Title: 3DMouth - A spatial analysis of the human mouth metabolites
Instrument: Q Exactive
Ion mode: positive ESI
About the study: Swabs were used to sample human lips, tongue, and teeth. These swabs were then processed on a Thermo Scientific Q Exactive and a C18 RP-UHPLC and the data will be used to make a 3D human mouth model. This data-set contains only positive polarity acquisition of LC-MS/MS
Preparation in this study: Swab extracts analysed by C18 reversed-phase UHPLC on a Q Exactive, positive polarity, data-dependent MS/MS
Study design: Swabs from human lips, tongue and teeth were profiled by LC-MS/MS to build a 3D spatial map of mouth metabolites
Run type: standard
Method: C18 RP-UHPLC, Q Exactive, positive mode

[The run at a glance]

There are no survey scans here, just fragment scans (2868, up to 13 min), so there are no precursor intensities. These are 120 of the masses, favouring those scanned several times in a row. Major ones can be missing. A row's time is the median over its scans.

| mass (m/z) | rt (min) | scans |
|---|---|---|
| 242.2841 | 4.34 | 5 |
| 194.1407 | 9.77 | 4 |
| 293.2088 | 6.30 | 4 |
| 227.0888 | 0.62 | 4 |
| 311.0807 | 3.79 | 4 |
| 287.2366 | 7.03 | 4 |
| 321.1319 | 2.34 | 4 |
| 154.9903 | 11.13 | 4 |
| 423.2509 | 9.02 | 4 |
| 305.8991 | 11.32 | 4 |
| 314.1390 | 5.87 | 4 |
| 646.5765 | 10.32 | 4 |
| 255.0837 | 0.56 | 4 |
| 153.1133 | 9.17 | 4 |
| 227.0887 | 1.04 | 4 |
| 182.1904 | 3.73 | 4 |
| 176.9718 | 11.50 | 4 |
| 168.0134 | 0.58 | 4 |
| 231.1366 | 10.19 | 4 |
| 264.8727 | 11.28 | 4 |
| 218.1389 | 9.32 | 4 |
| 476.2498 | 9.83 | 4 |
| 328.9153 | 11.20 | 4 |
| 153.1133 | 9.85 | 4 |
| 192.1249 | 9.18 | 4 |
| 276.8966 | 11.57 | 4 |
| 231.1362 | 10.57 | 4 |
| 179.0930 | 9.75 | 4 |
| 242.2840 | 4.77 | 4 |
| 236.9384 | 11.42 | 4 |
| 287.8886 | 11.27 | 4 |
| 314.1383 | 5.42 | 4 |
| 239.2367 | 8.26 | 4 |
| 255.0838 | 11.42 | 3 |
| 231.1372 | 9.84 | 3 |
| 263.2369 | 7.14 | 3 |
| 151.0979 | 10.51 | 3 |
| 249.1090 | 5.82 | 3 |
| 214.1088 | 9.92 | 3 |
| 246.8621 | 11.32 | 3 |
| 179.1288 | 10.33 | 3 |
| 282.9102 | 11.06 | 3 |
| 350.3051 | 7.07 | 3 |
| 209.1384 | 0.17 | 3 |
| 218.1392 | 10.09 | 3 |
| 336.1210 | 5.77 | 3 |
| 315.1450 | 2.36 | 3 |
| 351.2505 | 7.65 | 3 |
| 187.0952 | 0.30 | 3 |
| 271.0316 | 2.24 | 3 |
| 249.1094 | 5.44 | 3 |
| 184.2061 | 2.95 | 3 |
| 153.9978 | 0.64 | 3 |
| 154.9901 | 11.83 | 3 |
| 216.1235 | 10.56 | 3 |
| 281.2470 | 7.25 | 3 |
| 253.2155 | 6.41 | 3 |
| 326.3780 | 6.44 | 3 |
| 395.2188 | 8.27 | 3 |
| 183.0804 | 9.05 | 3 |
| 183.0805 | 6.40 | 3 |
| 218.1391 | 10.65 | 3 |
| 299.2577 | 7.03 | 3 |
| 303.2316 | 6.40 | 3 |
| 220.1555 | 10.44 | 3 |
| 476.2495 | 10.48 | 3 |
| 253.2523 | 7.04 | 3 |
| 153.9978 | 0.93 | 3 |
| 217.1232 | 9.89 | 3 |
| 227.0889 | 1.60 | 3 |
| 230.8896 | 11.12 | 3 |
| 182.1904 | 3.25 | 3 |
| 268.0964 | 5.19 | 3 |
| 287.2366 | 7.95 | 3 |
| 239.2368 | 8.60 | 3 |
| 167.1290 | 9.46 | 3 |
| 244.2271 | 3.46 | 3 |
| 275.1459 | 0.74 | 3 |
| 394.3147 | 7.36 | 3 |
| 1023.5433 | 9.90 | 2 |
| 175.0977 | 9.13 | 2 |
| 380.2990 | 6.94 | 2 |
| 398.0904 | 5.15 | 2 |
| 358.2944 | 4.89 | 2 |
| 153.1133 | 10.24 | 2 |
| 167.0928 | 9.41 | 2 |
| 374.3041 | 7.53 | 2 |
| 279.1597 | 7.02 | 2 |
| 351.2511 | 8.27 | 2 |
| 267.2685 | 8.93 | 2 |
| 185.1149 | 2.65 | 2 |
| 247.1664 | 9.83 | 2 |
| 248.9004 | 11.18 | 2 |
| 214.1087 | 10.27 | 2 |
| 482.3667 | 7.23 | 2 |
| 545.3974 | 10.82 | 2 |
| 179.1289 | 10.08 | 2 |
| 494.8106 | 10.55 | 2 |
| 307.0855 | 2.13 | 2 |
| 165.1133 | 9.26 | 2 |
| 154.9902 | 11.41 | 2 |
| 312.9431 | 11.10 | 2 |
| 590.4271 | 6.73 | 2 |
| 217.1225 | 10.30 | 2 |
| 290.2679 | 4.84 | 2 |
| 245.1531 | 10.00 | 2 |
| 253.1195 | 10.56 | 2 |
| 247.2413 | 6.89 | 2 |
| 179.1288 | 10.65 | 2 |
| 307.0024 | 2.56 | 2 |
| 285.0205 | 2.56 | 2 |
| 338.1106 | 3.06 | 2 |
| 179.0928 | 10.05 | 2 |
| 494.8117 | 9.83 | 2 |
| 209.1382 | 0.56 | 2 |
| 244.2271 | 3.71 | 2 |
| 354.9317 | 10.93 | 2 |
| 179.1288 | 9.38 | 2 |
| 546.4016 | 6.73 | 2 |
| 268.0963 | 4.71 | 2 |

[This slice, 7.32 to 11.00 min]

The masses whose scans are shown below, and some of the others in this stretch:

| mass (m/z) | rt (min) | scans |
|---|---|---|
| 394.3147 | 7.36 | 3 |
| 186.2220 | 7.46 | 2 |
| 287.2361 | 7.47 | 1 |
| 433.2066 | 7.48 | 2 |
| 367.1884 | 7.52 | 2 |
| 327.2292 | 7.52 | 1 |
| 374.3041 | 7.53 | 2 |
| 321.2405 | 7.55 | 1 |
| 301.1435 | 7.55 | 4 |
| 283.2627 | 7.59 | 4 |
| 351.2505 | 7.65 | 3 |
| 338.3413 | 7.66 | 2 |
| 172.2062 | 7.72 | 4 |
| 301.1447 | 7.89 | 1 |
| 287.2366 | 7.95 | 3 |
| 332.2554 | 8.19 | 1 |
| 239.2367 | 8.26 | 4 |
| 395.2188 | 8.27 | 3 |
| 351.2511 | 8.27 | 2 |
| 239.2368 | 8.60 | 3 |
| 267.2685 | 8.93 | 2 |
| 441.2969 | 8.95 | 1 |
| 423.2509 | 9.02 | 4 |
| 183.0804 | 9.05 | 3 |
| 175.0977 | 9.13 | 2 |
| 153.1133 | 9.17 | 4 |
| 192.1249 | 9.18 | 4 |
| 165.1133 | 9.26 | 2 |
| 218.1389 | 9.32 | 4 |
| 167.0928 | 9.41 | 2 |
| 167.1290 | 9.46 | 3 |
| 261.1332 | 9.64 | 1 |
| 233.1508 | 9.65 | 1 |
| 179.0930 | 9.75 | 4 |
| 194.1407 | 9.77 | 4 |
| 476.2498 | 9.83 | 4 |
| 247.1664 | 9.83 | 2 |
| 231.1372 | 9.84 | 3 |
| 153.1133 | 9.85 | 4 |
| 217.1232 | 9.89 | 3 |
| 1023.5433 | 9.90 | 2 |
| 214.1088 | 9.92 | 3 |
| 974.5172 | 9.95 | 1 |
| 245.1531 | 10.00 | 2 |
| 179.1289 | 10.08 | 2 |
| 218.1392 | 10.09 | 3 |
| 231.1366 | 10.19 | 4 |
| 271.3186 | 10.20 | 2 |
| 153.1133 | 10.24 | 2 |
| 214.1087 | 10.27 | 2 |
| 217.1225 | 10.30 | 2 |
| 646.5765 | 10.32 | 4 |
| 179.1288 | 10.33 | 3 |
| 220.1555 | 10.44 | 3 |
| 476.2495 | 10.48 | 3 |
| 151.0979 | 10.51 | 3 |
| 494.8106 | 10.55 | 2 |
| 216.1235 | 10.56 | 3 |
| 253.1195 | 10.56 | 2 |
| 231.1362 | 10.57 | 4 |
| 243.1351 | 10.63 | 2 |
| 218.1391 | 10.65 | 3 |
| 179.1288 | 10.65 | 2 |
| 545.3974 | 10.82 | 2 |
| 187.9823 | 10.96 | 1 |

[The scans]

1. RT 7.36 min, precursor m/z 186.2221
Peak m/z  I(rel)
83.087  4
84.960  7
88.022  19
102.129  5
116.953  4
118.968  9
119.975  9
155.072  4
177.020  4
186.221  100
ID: Best ion formula, uncertain: C12H28N+. This scan alone may not settle the call.

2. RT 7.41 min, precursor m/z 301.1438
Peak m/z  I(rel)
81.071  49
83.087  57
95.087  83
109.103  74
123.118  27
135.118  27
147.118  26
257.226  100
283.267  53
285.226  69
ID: Low-mass fragments fit 147.118 C11H15+, 135.118 C10H15+, 123.118 C9H15+, 109.103 C8H13+, 95.087 C7H11+, 83.087 C6H11+, 81.071 C6H9+.

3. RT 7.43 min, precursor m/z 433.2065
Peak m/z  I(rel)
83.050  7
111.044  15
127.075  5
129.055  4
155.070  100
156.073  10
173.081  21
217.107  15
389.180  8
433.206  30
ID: Tentatively 1,4,7,14,17,20-hexaoxacyclohexacosane-8,13,21,26-tetrone, O=C1CCCCC(=O)OCCOCCOC(=O)CCCCC(=O)OCCOCCO1 (C20H32O10, [M+H]+).
Chance of each structure for C20H32O10 [M+H]+: 1,4,7,14,17,20-hexaoxacyclohexacosane-8,13,21,26-tetrone, O=C1CCCCC(=O)OCCOCCOC(=O)CCCCC(=O)OCCOCCO1: 67% | not listed: 33%
Annotated peaks: m/z 83.050 C5H7O+ | m/z 111.044 C6H7O2+ | m/z 127.075 C7H11O2+ | m/z 129.055 C6H9O3+ | m/z 155.070 C8H11O3+ | m/z 173.081 C8H13O4+ | m/z 217.107 C10H17O5+ | m/z 389.180 C18H29O9+ loss of C2H4O | m/z 433.206 C20H33O10+ (precursor)

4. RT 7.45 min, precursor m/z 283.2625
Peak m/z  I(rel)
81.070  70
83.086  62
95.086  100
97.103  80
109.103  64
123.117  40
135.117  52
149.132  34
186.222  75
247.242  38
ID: Losses from the precursor: 2 H2O to 247.242. Low-mass fragments fit 109.103 C8H13+, 97.103 C7H13+, 95.086 C7H11+, 83.086 C6H11+, 81.070 C6H9+.

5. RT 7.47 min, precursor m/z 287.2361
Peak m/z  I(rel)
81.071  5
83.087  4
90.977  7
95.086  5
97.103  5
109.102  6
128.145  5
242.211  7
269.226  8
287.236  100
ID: Composition C20H31O+; not identified further.
Annotated peaks: m/z 81.071 C6H9+ | m/z 83.087 C6H11+ | m/z 95.086 C7H11+ | m/z 97.103 C7H13+ | m/z 109.102 C8H13+ | m/z 269.226 C20H29+ loss of H2O | m/z 287.236 C20H31O+ (precursor)

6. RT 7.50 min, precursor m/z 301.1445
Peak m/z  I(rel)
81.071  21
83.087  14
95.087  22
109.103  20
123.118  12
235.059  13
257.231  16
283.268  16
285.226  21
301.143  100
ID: Best ion formula, uncertain: C18H21O4+. May be an in-source fragment.
Annotated peaks: m/z 81.071 C6H9+ | m/z 83.087 C6H11+ | m/z 95.087 C7H11+ | m/z 109.103 C8H13+ | m/z 123.118 C9H15+ | m/z 301.143 C18H21O4+ (precursor)

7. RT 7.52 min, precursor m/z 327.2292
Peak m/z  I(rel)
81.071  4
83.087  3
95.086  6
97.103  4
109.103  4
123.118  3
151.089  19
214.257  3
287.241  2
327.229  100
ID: C20H32NaO2+; most likely C20H32O2 as [M+Na]+. No structure assigned. This scan alone may not settle the call.
Chance of each structure for C20H32O2 [M+Na]+: 4-tridecylbenzoic acid, CCCCCCCCCCCCCc1ccc(C(=O)O)cc1: 38% | 4-(11-methyldodecyl)benzoic acid, CC(C)CCCCCCCCCCc1ccc(C(=O)O)cc1: 3% | not listed: 59%
Annotated peaks: m/z 81.071 C6H9+ | m/z 83.087 C6H11+ | m/z 95.086 C7H11+ | m/z 97.103 C7H13+ | m/z 109.103 C8H13+ | m/z 123.118 C9H15+ | m/z 327.229 C20H32NaO2+ (precursor)

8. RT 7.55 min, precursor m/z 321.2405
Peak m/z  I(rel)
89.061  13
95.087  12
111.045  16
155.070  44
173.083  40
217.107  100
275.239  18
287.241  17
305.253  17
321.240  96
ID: Best ion formula, uncertain: C18H34NaO3+. This scan alone may not settle the call.

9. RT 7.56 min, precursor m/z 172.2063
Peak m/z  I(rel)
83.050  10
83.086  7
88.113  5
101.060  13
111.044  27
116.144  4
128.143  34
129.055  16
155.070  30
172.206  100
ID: Best ion formula, uncertain: C11H26N+. The call may need more than this one scan.

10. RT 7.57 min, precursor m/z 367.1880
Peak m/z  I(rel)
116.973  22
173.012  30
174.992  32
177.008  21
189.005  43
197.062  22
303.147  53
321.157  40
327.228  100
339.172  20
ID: No annotation.

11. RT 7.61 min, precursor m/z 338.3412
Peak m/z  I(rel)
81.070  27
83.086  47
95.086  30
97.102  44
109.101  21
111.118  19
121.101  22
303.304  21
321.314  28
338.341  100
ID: Composition C22H44NO+; not identified further.
Annotated peaks: m/z 81.070 C6H9+ | m/z 83.086 C6H11+ | m/z 95.086 C7H11+ | m/z 97.102 C7H13+ | m/z 109.101 C8H13+ | m/z 111.118 C8H15+ | m/z 121.101 C9H13+ | m/z 303.304 C22H39+ loss of H2O + NH3 | m/z 321.314 C22H41O+ loss of NH3 | m/z 338.341 C22H44NO+ (precursor)

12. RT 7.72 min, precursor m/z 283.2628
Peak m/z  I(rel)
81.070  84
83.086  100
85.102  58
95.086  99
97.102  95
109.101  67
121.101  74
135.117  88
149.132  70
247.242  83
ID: Composition C18H35O2+; not identified further.
Annotated peaks: m/z 81.070 C6H9+ | m/z 83.086 C6H11+ | m/z 85.102 C6H13+ | m/z 95.086 C7H11+ | m/z 97.102 C7H13+ | m/z 109.101 C8H13+ | m/z 121.101 C9H13+ | m/z 135.117 C10H15+ | m/z 149.132 C11H17+ | m/z 247.242 C18H31+ loss of 2 H2O

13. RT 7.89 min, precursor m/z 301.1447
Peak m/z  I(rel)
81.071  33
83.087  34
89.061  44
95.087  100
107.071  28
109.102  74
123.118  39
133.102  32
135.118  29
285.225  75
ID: Best ion formula, uncertain: C18H21O4+. This scan alone may not settle the call.
Annotated peaks: m/z 81.071 C6H9+ | m/z 83.087 C6H11+ | m/z 95.087 C7H11+ | m/z 107.071 C4H11O3+ | m/z 109.102 C8H13+ | m/z 123.118 C9H15+ | m/z 133.102 C10H13+ | m/z 135.118 C10H15+

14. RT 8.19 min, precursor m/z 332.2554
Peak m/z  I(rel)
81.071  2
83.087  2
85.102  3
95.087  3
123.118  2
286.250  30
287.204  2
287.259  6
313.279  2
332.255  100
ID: Losses from the precursor: CH2O2 to 286.250. Low-mass fragments fit 123.118 C9H15+, 95.087 C7H11+, 85.102 C6H13+, 83.087 C6H11+, 81.071 C6H9+.

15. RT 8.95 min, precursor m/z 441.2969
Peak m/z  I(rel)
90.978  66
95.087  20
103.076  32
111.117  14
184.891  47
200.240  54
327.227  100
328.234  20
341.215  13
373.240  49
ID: Low-mass fragments fit 111.117 C8H15+, 95.087 C7H11+.

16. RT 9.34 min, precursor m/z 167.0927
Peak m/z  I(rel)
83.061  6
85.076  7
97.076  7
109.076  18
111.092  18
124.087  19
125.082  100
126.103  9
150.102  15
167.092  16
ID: C7H11N4O+; most likely C7H10N4O as [M+H]+. No structure assigned. Likely class: Organonitrogen compounds.
Chance of each structure for C7H10N4O [M+H]+: CC(=O)Nc1nc(C)nc(C)n1 (in silico): 9% | CC(=O)Nc1nnc(C)c(C)n1 (in silico): 5% | N-(4-amino-2-methylpyrimidin-5-yl)acetamide, CC(=O)Nc1cnc(C)nc1N: 4% | not listed: 82%
Annotated peaks: m/z 83.061 C4H7N2+ loss of C3H4N2O | m/z 85.076 C4H9N2+ loss of C3H2N2O | m/z 97.076 C5H9N2+ loss of C2H2N2O | m/z 109.076 C6H9N2+ loss of CH2N2O | m/z 111.092 C6H11N2+ loss of CN2O | m/z 124.087 C6H10N3+ loss of HNCO | m/z 125.082 C5H9N4+ loss of C2H2O | m/z 167.092 C7H11N4O+ (precursor)

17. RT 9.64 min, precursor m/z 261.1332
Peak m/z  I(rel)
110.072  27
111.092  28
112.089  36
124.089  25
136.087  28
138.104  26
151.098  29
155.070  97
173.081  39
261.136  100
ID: No annotation.

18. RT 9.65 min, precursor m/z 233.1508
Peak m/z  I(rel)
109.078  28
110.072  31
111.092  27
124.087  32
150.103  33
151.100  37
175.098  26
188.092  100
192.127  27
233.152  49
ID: Composition C11H17N6+; not identified further. This ion alone may not settle the call.
Annotated peaks: m/z 109.078 C6H9N2+ | m/z 110.072 C5H8N3+ | m/z 111.092 C6H11N2+ | m/z 124.087 C6H10N3+ | m/z 150.103 C8H12N3+ loss of C3H5N3 | m/z 151.100 C7H11N4+ loss of C4H6N2 | m/z 175.098 C9H11N4+ loss of C2H6N2 | m/z 233.152 C11H17N6+ (precursor)

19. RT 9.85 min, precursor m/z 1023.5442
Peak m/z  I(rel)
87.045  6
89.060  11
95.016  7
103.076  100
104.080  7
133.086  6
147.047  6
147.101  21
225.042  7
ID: Low-mass fragments fit 89.060 C4H9O2+, 87.045 C4H7O2+.

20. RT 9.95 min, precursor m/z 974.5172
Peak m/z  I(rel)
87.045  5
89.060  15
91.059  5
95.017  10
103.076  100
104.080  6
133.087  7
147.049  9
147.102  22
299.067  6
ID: Low-mass fragments fit 89.060 C4H9O2+, 87.045 C4H7O2+.

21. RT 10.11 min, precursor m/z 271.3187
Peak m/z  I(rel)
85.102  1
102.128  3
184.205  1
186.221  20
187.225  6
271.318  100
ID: Composition C18H40N+; not identified further. What was isolated is the M+1 isotope of that ion.

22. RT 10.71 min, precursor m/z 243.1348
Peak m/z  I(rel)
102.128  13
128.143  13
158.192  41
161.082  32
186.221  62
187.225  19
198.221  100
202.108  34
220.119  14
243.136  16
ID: Best ion formula, uncertain: C12H15N6+. This ion alone may not settle the call.

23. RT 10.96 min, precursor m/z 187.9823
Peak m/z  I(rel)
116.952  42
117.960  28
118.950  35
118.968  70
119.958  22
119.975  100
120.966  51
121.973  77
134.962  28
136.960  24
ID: Likely inorganic or metal-containing ion.

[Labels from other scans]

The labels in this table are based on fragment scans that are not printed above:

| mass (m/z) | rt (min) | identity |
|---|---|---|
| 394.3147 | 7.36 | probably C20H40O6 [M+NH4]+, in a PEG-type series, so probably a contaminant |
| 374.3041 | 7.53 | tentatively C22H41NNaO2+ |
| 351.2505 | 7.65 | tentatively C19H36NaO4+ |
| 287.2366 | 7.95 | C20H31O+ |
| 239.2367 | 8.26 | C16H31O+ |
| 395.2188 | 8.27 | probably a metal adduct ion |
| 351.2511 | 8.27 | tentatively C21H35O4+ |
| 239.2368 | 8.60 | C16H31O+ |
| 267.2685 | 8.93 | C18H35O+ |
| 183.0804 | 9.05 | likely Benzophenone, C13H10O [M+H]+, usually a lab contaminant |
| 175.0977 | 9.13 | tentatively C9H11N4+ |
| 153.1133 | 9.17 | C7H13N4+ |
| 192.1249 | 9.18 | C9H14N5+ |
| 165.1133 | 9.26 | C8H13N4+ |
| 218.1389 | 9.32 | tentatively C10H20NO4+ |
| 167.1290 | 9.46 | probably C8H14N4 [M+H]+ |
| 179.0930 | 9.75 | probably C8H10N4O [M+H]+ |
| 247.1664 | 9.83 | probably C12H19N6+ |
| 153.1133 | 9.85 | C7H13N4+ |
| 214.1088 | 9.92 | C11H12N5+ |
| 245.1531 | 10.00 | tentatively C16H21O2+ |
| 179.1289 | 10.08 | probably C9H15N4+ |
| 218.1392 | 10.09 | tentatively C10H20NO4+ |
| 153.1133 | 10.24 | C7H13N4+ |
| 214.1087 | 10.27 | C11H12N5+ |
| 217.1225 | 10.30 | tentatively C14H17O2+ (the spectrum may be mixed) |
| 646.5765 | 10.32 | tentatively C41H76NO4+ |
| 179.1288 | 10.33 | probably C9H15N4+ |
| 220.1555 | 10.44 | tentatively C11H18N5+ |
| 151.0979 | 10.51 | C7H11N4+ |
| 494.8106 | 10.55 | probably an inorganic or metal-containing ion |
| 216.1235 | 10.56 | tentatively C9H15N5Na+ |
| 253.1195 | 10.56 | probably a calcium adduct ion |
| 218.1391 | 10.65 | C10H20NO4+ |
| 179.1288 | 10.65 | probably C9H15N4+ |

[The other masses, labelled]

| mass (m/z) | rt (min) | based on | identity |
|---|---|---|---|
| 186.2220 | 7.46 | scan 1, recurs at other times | tentatively C12H28N+ (perhaps background, or a peak's tail) |
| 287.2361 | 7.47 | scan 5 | C20H31O+ |
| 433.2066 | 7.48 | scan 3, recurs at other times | tentatively 1,4,7,14,17,20-hexaoxacyclohexacosane-8,13,21,26-tetrone, C20H32O10 [M+H]+, usually a lab contaminant (perhaps background, or a peak's tail) |
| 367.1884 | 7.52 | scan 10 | no label |
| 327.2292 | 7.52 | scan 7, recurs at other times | probably C20H32O2 [M+Na]+ (perhaps background, or a peak's tail) |
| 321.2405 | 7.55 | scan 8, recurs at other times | tentatively C18H34NaO3+ (perhaps background, or a peak's tail) |
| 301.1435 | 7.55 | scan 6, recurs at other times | tentatively C18H21O4+ (perhaps background, or a peak's tail) |
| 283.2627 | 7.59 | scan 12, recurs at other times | C18H35O2+ (perhaps background, or a peak's tail) |
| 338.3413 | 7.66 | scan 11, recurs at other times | C22H44NO+ (perhaps background, or a peak's tail) |
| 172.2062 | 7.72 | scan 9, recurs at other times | tentatively C11H26N+ (perhaps background, or a peak's tail) |
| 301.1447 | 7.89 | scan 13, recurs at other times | tentatively C18H21O4+ (perhaps background, or a peak's tail) |
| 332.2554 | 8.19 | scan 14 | no label |
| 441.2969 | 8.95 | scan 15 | no label |
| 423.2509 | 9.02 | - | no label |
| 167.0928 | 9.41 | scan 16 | probably C7H10N4O [M+H]+ |
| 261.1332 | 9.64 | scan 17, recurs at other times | no label (perhaps background, or a peak's tail) |
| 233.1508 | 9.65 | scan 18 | probably C11H17N6+ |
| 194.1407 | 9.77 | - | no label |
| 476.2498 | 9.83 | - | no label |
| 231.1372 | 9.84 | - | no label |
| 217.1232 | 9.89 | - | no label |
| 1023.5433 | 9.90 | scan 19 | no label |
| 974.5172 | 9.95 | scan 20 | no label |
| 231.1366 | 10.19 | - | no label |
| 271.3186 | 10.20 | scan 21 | perhaps an isotope peak of C18H40N+ |
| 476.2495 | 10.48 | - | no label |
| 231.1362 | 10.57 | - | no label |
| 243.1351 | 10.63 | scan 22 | tentatively C12H15N6+ |
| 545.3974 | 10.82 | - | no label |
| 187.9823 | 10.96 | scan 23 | probably an inorganic or metal-containing ion |